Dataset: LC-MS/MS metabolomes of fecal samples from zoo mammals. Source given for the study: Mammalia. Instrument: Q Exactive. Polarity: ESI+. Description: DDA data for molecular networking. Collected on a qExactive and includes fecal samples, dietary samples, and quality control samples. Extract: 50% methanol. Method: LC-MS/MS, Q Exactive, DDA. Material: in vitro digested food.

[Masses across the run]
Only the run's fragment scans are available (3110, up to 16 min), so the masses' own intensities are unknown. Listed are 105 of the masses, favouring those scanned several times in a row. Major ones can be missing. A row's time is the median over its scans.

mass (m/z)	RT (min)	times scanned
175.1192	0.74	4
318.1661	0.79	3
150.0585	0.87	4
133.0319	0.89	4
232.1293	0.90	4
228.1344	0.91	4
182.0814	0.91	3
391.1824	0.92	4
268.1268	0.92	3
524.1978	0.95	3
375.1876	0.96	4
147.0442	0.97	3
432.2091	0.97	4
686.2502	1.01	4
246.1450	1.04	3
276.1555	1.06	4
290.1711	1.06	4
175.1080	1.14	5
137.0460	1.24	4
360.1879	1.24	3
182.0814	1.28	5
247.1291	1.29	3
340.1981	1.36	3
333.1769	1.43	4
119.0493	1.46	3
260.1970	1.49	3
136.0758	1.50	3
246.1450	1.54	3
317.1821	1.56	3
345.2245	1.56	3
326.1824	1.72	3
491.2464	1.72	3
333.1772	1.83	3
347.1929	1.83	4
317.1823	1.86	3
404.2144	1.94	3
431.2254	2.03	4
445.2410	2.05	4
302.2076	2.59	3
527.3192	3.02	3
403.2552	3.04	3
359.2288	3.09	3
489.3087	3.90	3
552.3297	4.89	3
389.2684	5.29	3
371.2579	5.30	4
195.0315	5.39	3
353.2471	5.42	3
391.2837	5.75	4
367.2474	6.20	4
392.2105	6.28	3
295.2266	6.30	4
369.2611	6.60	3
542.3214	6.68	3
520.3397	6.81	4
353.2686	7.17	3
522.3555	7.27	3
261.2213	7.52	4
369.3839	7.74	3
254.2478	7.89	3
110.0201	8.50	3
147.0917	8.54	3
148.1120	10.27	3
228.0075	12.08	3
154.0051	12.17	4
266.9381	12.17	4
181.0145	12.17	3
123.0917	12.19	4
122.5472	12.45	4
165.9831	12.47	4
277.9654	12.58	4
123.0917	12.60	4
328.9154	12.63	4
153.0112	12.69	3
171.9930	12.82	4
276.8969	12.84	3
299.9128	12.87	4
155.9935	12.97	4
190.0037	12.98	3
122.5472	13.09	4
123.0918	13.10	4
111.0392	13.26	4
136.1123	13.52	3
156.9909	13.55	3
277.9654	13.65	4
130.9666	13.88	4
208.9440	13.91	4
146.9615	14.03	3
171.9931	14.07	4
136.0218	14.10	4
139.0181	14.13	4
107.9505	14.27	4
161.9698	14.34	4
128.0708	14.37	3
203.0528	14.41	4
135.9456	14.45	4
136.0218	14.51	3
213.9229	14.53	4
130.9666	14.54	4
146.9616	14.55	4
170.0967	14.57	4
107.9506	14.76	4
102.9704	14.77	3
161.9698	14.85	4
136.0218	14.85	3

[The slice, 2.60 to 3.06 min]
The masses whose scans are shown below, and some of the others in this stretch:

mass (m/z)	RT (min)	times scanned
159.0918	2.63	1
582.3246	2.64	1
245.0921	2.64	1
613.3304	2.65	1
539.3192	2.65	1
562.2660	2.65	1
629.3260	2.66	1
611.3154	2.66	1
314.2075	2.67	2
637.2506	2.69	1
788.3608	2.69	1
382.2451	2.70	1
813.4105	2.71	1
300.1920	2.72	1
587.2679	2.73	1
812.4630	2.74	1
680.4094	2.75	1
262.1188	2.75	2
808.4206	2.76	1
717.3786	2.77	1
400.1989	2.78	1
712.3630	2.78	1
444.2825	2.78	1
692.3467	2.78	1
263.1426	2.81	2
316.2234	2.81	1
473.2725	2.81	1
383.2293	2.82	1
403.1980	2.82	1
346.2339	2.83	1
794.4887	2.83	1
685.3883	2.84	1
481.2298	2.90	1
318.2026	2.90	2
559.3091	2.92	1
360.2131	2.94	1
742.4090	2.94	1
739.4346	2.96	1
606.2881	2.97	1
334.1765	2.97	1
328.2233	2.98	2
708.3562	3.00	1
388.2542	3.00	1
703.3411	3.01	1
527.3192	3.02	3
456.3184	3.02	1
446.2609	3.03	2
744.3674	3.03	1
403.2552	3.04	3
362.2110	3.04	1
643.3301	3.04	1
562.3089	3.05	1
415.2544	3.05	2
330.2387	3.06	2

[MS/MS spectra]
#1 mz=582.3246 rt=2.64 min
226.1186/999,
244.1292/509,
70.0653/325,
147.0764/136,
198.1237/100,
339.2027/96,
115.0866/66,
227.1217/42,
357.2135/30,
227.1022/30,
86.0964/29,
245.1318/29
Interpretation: Tentative composition C26H44N7O8+.
Peak assignments:
- 70.0653 C4H8N+
- 115.0866 C5H11N2O+
- 147.0764 C5H11N2O3+
- 198.1237 C9H16N3O2+
- 226.1186 C10H16N3O3+
- 244.1292 C10H18N3O4+

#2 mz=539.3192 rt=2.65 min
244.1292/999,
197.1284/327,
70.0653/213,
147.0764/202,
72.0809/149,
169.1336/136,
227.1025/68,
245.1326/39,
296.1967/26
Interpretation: Tentatively CC(C)C(N)C(=O)N1CCCC1C(=O)NC(C(=O)N1CCCC1C(=O)NC(CCC(N)=O)C(=O)O)C(C)C or a related isomer (C25H42N6O7, [M+H]+).
Peak assignments:
- 70.0653 C4H8N+
- 72.0809 C4H10N+
- 147.0764 C5H11N2O3+
- 169.1336 C9H17N2O+
- 197.1284 C10H17N2O2+
- 227.1025 C10H15N2O4+
- 244.1292 C10H18N3O4+

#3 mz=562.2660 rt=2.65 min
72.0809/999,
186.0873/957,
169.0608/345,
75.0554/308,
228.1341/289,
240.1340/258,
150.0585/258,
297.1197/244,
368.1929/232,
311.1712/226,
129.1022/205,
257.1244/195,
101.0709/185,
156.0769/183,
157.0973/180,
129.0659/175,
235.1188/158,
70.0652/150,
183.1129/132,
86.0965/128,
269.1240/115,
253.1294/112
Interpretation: By mass alone: 169.0608 C7H9N2O3+, 157.0973 C7H13N2O2+, 156.0769 C6H10N3O2+, 129.1022 C6H13N2O+, 129.0659 C5H9N2O2+, 101.0709 C4H9N2O+, 86.0965 C5H12N+, 75.0554 C2H7N2O+, 72.0809 C4H10N+, 70.0652 C4H8N+. Tentative formulas, best first: C30H36N5O6+ 0.21. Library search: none.

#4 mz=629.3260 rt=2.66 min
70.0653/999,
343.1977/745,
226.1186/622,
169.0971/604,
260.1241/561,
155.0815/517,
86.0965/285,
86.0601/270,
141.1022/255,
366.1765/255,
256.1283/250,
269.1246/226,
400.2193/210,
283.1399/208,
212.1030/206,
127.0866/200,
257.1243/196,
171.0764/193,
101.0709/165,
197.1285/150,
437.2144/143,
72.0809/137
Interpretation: By mass alone: 171.0764 C7H11N2O3+, 169.0971 C8H13N2O2+, 155.0815 C7H11N2O2+, 141.1022 C7H13N2O+, 127.0866 C6H11N2O+, 101.0709 C4H9N2O+, 86.0965 C5H12N+, 86.0601 C4H8NO+, 72.0809 C4H10N+, 70.0653 C4H8N+. Commonly read as 86.0965 (leucine or isoleucine immonium), 70.0653 (proline immonium), though other structures fit. Formula: undetermined. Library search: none.

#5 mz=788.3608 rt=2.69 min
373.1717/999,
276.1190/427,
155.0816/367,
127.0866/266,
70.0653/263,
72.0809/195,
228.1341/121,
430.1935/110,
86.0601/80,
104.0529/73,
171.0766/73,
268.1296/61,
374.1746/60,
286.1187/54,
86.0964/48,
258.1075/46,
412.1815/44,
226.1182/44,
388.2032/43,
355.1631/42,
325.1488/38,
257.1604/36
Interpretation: Tentative composition C40H50N7O10+.
Peak assignments:
- 70.0653 C4H8N+
- 72.0809 C4H10N+
- 86.0601 C4H8NO+
- 86.0964 C5H12N+
- 127.0866 C6H11N2O+
- 155.0816 C7H11N2O2+
- 171.0766 C7H11N2O3+
- 226.1182 C10H16N3O3+
- 228.1341 C10H18N3O3+
- 268.1296 C12H18N3O4+
- 276.1190 C10H18N3O6+
- 286.1187 C15H16N3O3+
- 373.1717 C15H25N4O7+
- 430.1935 C17H28N5O8+

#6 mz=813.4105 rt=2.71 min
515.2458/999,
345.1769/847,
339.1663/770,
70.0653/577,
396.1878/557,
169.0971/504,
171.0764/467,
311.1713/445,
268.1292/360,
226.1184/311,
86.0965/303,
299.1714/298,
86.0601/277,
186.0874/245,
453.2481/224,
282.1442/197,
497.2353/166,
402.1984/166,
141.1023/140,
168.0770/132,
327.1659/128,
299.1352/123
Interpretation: By mass alone: 171.0764 C7H11N2O3+, 169.0971 C8H13N2O2+, 168.0770 C7H10N3O2+, 141.1023 C7H13N2O+, 86.0965 C5H12N+, 86.0601 C4H8NO+, 70.0653 C4H8N+. Commonly read as 86.0965 (leucine or isoleucine immonium), 70.0653 (proline immonium), though other structures fit. Formula: undetermined. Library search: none.

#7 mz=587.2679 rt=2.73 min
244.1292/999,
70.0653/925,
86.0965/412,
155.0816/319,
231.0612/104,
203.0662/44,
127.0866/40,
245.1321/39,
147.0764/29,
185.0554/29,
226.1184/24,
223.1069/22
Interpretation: Tentative composition C24H39N6O11+.
Peak assignments:
- 70.0653 C4H8N+
- 86.0965 C5H12N+
- 155.0816 C7H11N2O2+
- 203.0662 C7H11N2O5+
- 231.0612 C8H11N2O6+
- 244.1292 C10H18N3O4+

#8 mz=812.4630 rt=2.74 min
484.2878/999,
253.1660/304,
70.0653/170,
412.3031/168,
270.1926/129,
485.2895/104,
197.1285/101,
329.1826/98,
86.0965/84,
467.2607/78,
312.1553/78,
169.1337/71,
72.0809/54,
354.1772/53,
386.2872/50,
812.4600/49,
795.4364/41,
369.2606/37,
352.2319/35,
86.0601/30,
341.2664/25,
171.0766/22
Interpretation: By mass alone: 169.1337 C9H17N2O+, 86.0965 C5H12N+, 72.0809 C4H10N+, 70.0653 C4H8N+. Commonly read as 70.0653 (proline immonium), though other structures fit. Formula: undetermined. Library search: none.

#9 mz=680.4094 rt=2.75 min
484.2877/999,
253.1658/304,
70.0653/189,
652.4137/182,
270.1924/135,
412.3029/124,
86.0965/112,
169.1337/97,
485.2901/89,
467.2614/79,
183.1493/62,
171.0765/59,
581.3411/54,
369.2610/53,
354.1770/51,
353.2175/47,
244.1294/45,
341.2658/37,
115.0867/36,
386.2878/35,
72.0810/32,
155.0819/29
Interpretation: Losses from the precursor: CO to 652.4137. Tentative formulas, best first: C33H59N3NaO10+ 0.77. The first would be C33H59N3O10 as [M+Na]+. Under C33H59N3NaO10+: fragment formulas: 652.4137 C32H59N3NaO9+, 581.3411 C28H50N2NaO9+, 369.2610 C19H38NaO5+, 354.1770 C14H28NO9+, 353.2175 C16H33O8+, 244.1294 C10H18N3O4+, 183.1493 C10H19N2O+, 171.0765 C7H11N2O3+, 169.1337 C9H17N2O+, 86.0965 C5H12N+, 70.0653 C4H8N+. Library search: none.

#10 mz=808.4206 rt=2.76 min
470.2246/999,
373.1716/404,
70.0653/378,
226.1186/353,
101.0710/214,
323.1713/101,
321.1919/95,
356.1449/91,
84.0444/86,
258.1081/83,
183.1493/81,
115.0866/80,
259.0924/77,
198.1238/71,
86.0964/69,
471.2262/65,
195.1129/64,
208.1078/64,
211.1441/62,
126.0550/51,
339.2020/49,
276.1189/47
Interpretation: Tentative composition C36H58N9O12+.
Peak assignments:
- 70.0653 C4H8N+
- 84.0444 C4H6NO+
- 86.0964 C5H12N+
- 101.0710 C4H9N2O+
- 115.0866 C5H11N2O+
- 126.0550 C6H8NO2+
- 183.1493 C10H19N2O+
- 195.1129 C10H15N2O2+
- 198.1238 C9H16N3O2+
- 208.1078 C10H14N3O2+
- 211.1441 C11H19N2O2+
- 226.1186 C10H16N3O3+
- 258.1081 C10H16N3O5+
- 259.0924 C10H15N2O6+
- 276.1189 C10H18N3O6+
- 323.1713 C15H23N4O4+
- 356.1449 C15H22N3O7+

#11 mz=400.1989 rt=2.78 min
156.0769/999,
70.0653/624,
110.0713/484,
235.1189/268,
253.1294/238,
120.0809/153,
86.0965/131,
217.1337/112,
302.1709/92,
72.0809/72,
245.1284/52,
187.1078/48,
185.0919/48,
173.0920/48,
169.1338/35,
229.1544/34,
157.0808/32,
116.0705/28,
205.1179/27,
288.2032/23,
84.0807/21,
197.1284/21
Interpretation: Tentatively NC(Cc1ccccc1)C(=O)N1CCCC1C(=O)NC(Cc1cnc[nH]1)C(=O)O or a related isomer (C20H25N5O4, [M+H]+).
Peak assignments:
- 70.0653 C4H8N+
- 72.0809 C4H10N+
- 86.0965 C5H12N+
- 110.0713 C5H8N3+
- 120.0809 C8H10N+
- 156.0769 C6H10N3O2+
- 173.0920 C7H13N2O3+
- 185.0919 C8H13N2O3+
- 187.1078 C8H15N2O3+
- 217.1337 C13H17N2O+
- 235.1189 C11H15N4O2+
- 245.1284 C14H17N2O2+
- 253.1294 C11H17N4O3+

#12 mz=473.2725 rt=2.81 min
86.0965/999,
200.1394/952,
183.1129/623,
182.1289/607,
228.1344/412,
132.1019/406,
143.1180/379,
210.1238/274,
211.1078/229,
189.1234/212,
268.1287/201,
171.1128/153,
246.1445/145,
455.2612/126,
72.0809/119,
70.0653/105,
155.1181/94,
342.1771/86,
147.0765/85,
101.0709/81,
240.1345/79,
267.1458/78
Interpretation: Likely formula C20H36N6O7 ([M+H]+, ion C20H37N6O7+). This scan alone may not settle the call.
Peak assignments:
- 70.0653 C4H8N+
- 72.0809 C4H10N+
- 86.0965 C5H12N+
- 101.0709 C4H9N2O+
- 132.1019 C6H14NO2+
- 143.1180 C7H15N2O+
- 147.0765 C5H11N2O3+
- 155.1181 C8H15N2O+
- 171.1128 C8H15N2O2+
- 182.1289 C9H16N3O+
- 183.1129 C9H15N2O2+
- 189.1234 C8H17N2O3+
- 200.1394 C9H18N3O2+
- 210.1238 C10H16N3O2+
- 211.1078 C10H15N2O3+
- 228.1344 C10H18N3O3+
- 240.1345 C11H18N3O3+
- 246.1445 C10H20N3O4+
- 267.1458 C12H19N4O3+
- 268.1287 C12H18N3O4+
- 342.1771 C14H24N5O5+
- 455.2612 C20H35N6O6+

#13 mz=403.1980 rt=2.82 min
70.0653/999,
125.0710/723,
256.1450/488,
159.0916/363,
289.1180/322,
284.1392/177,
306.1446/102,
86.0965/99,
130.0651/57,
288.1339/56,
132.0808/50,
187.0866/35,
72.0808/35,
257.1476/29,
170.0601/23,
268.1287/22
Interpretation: Likely CC(O)C(NC(=O)C(Cc1c[nH]c2ccccc12)NC(=O)C1CCCN1)C(=O)O or a close isomer (C20H26N4O5, [M+H]+).
Peak assignments:
- 70.0653 C4H8N+
- 86.0965 C5H12N+
- 125.0710 C6H9N2O+
- 130.0651 C9H8N+
- 132.0808 C9H10N+
- 159.0916 C10H11N2+
- 256.1450 C15H18N3O+
- 284.1392 C16H18N3O2+
- 288.1339 C15H18N3O3+
- 289.1180 C15H17N2O4+
- 306.1446 C15H20N3O4+

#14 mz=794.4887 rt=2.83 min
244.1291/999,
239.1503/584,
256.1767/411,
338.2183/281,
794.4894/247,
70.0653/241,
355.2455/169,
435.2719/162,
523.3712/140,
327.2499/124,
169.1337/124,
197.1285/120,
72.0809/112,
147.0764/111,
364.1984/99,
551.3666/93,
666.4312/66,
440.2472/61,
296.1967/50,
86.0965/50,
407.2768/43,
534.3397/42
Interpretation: By mass alone: 169.1337 C9H17N2O+, 147.0764 C5H11N2O3+, 72.0809 C4H10N+, 70.0653 C4H8N+. Commonly read as 70.0653 (proline immonium), though other structures fit. Formula: undetermined. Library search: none.

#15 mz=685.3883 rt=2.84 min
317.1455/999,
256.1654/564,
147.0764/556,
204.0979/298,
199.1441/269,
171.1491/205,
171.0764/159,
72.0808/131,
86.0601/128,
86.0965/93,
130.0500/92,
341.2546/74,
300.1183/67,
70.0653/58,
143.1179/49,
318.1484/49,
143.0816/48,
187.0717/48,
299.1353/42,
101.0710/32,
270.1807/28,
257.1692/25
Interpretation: Tentative composition C30H53N8O10+.
Peak assignments:
- 70.0653 C4H8N+
- 72.0808 C4H10N+
- 86.0601 C4H8NO+
- 86.0965 C5H12N+
- 130.0500 C5H8NO3+
- 143.0816 C6H11N2O2+
- 143.1179 C7H15N2O+
- 147.0764 C5H11N2O3+
- 171.0764 C7H11N2O3+
- 171.1491 C9H19N2O+
- 199.1441 C10H19N2O2+
- 204.0979 C7H14N3O4+
- 256.1654 C12H22N3O3+
- 299.1353 C12H19N4O5+
- 300.1183 C12H18N3O6+
- 317.1455 C12H21N4O6+
- 341.2546 C17H33N4O3+

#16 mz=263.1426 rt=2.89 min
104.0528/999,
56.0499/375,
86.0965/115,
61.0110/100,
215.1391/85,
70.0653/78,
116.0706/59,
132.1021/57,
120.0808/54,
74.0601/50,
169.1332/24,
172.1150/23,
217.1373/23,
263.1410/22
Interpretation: Likely formula C11H22N2O3S ([M+H]+, ion C11H23N2O3S+).
Chance of each structure for C11H22N2O3S [M+H]+:
- methionylisoleucine, CCC(C)C(NC(=O)C(N)CCSC)C(=O)O, p=0.42
- Met-Leu, CSCCC(N)C(=O)NC(CC(C)C)C(=O)O, p=0.17
- other, p=0.41
Peak assignments:
- 56.0499 C3H6N+
- 61.0110 C2H5S+
- 70.0653 C4H8N+
- 74.0601 C3H8NO+
- 86.0965 C5H12N+
- 104.0528 C4H10NS+
- 116.0706 C5H10NO2+
- 120.0808 C8H10N+
- 132.1021 C6H14NO2+
- 215.1391 C10H19N2O3+
- 263.1410 C11H23N2O3S+ precursor

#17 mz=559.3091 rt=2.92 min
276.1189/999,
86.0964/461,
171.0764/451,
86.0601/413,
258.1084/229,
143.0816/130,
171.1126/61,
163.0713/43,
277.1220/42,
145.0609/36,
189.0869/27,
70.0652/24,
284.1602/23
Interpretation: Tentative composition C24H43N6O9+. This scan alone may not settle the call.
Peak assignments:
- 86.0601 C4H8NO+
- 86.0964 C5H12N+
- 143.0816 C6H11N2O2+
- 163.0713 C5H11N2O4+
- 171.0764 C7H11N2O3+
- 171.1126 C8H15N2O2+
- 258.1084 C10H16N3O5+
- 276.1189 C10H18N3O6+

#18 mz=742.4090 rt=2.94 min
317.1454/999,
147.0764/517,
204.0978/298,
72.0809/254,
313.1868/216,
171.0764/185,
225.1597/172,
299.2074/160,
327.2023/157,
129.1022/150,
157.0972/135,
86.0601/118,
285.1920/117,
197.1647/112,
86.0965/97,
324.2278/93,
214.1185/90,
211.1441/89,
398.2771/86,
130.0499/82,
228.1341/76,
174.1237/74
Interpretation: Tentative composition C32H56N9O11+.
Peak assignments:
- 72.0809 C4H10N+
- 86.0601 C4H8NO+
- 86.0965 C5H12N+
- 129.1022 C6H13N2O+
- 130.0499 C5H8NO3+
- 147.0764 C5H11N2O3+
- 157.0972 C7H13N2O2+
- 171.0764 C7H11N2O3+
- 174.1237 C7H16N3O2+
- 197.1647 C11H21N2O+
- 204.0978 C7H14N3O4+
- 211.1441 C11H19N2O2+
- 214.1185 C9H16N3O3+
- 225.1597 C12H21N2O2+
- 228.1341 C10H18N3O3+
- 285.1920 C13H25N4O3+
- 299.2074 C14H27N4O3+
- 324.2278 C17H30N3O3+

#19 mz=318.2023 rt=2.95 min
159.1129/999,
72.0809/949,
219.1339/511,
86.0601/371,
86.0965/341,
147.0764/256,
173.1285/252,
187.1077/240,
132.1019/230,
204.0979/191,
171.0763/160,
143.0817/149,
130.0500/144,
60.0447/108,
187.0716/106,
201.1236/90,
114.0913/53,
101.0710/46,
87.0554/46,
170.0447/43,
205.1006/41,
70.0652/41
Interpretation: Likely formula C14H27N3O5 ([M+H]+, ion C14H28N3O5+).
Peak assignments:
- 60.0447 C2H6NO+
- 70.0652 C4H8N+
- 72.0809 C4H10N+
- 86.0601 C4H8NO+
- 86.0965 C5H12N+
- 87.0554 C3H7N2O+
- 101.0710 C4H9N2O+
- 114.0913 C6H12NO+
- 130.0500 C5H8NO3+
- 132.1019 C6H14NO2+
- 143.0817 C6H11N2O2+
- 147.0764 C5H11N2O3+
- 159.1129 C7H15N2O2+
- 170.0447 C7H8NO4+
- 171.0763 C7H11N2O3+
- 173.1285 C8H17N2O2+
- 187.0716 C7H11N2O4+
- 187.1077 C8H15N2O3+
- 201.1236 C9H17N2O3+
- 204.0979 C7H14N3O4+
- 219.1339 C9H19N2O4+

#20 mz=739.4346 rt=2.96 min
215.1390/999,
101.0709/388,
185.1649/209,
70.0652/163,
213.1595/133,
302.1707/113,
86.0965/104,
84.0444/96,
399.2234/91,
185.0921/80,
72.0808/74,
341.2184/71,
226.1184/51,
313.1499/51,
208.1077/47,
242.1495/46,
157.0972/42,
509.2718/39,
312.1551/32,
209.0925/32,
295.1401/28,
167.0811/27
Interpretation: Tentative composition C34H59N8O10+.
Chance of each structure for C34H58N8O10 [M+H]+:
- CC(C)CC(NC(=O)C(NC(=O)CNC(=O)C1CCCN1C(=O)C(C)NC(=O)C1CCCN1C(=O)C(CC(C)C)NC(=O)C(C)N)C(C)O)C(=O)O, p=0.05
- CCC(C)C(NC(=O)C(NC(=O)CNC(=O)C1CCCN1C(=O)C(C)NC(=O)C1CCCN1C(=O)C(CC(C)C)NC(=O)C(C)N)C(C)O)C(=O)O, p=0.04
- CCC(C)C(NC(=O)C(NC(=O)CNC(=O)C1CCCN1C(=O)C(C)NC(=O)C1CCCN1C(=O)C(C)NC(=O)C(N)CC(C)C)C(C)O)C(=O)O, p=0.04
- other, p=0.87
Peak assignments:
- 70.0652 C4H8N+
- 72.0808 C4H10N+
- 84.0444 C4H6NO+
- 86.0965 C5H12N+
- 101.0709 C4H9N2O+
- 157.0972 C7H13N2O2+
- 185.0921 C8H13N2O3+
- 185.1649 C10H21N2O+
- 208.1077 C10H14N3O2+
- 213.1595 C11H21N2O2+
- 215.1390 C10H19N2O3+
- 226.1184 C10H16N3O3+
- 242.1495 C11H20N3O3+
- 302.1707 C13H24N3O5+
- 341.2184 C16H29N4O4+

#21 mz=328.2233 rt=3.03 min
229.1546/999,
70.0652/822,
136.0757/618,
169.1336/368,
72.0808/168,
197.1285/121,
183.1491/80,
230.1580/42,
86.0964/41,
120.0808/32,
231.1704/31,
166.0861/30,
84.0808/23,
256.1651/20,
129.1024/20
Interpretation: Tentatively Diprotin B, CC(C)CC(NC(=O)C1CCCN1C(=O)C(N)C(C)C)C(=O)O or a related isomer (C16H29N3O4, [M+H]+).
Chance of each structure for C16H29N3O4 [M+H]+:
- Diprotin B, CC(C)CC(NC(=O)C1CCCN1C(=O)C(N)C(C)C)C(=O)O, p=0.30
- CCC(C)C(NC(=O)C1CCCN1C(=O)C(N)C(C)C)C(=O)O, p=0.11
- other, p=0.59
Peak assignments:
- 70.0652 C4H8N+
- 72.0808 C4H10N+
- 86.0964 C5H12N+
- 136.0757 C8H10NO+
- 169.1336 C9H17N2O+
- 183.1491 C10H19N2O+
- 197.1285 C10H17N2O2+
- 229.1546 C11H21N2O3+

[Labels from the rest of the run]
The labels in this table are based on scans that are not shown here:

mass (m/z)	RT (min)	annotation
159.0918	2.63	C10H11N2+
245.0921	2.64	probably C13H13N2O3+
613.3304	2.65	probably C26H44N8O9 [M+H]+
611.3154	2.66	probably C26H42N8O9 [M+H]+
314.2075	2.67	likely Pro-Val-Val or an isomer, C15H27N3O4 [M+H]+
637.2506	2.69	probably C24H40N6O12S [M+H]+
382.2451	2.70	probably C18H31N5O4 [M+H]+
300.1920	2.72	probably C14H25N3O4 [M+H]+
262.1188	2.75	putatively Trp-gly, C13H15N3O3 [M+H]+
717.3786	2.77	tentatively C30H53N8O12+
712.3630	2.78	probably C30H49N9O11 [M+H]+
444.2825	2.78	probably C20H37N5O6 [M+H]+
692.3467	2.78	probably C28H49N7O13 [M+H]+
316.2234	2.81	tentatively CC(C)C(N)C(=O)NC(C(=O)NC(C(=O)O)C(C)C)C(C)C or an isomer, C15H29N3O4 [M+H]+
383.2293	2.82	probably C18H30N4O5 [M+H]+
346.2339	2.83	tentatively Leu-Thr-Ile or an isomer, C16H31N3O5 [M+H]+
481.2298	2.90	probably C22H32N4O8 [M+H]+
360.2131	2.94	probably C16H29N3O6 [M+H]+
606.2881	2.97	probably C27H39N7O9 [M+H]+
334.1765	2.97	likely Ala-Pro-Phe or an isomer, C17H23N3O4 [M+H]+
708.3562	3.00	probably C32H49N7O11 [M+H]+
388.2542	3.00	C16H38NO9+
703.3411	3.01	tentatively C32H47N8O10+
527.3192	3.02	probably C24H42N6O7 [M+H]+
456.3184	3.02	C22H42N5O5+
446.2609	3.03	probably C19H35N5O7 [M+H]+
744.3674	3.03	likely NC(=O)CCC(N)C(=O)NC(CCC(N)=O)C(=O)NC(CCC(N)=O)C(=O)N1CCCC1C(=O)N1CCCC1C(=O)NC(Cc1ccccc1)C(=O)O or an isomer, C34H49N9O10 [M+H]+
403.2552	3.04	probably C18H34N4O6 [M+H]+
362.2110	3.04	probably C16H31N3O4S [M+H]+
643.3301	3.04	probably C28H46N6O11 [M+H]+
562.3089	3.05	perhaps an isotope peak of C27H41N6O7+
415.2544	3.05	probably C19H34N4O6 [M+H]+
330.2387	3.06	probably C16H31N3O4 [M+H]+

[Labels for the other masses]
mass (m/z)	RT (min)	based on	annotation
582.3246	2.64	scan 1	tentatively C26H44N7O8+
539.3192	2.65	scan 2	tentatively CC(C)C(N)C(=O)N1CCCC1C(=O)NC(C(=O)N1CCCC1C(=O)NC(CCC(N)=O)C(=O)O)C(C)C or an isomer, C25H42N6O7 [M+H]+
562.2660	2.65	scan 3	unassigned
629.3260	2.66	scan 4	unassigned
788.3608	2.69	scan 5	tentatively C40H50N7O10+
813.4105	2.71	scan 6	unassigned
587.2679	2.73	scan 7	tentatively C24H39N6O11+
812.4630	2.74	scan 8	unassigned
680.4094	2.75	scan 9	unassigned
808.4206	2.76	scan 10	tentatively C36H58N9O12+
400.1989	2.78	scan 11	tentatively NC(Cc1ccccc1)C(=O)N1CCCC1C(=O)NC(Cc1cnc[nH]1)C(=O)O or an isomer, C20H25N5O4 [M+H]+
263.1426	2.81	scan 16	probably C11H22N2O3S [M+H]+
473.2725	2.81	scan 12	probably C20H36N6O7 [M+H]+
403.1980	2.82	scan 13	likely CC(O)C(NC(=O)C(Cc1c[nH]c2ccccc12)NC(=O)C1CCCN1)C(=O)O or an isomer, C20H26N4O5 [M+H]+
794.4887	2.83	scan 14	unassigned
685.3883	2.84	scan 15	tentatively C30H53N8O10+
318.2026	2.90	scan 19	probably C14H27N3O5 [M+H]+
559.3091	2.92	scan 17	tentatively C24H43N6O9+
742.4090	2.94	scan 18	tentatively C32H56N9O11+
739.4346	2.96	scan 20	tentatively C34H59N8O10+
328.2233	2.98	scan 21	tentatively Diprotin B or an isomer, C16H29N3O4 [M+H]+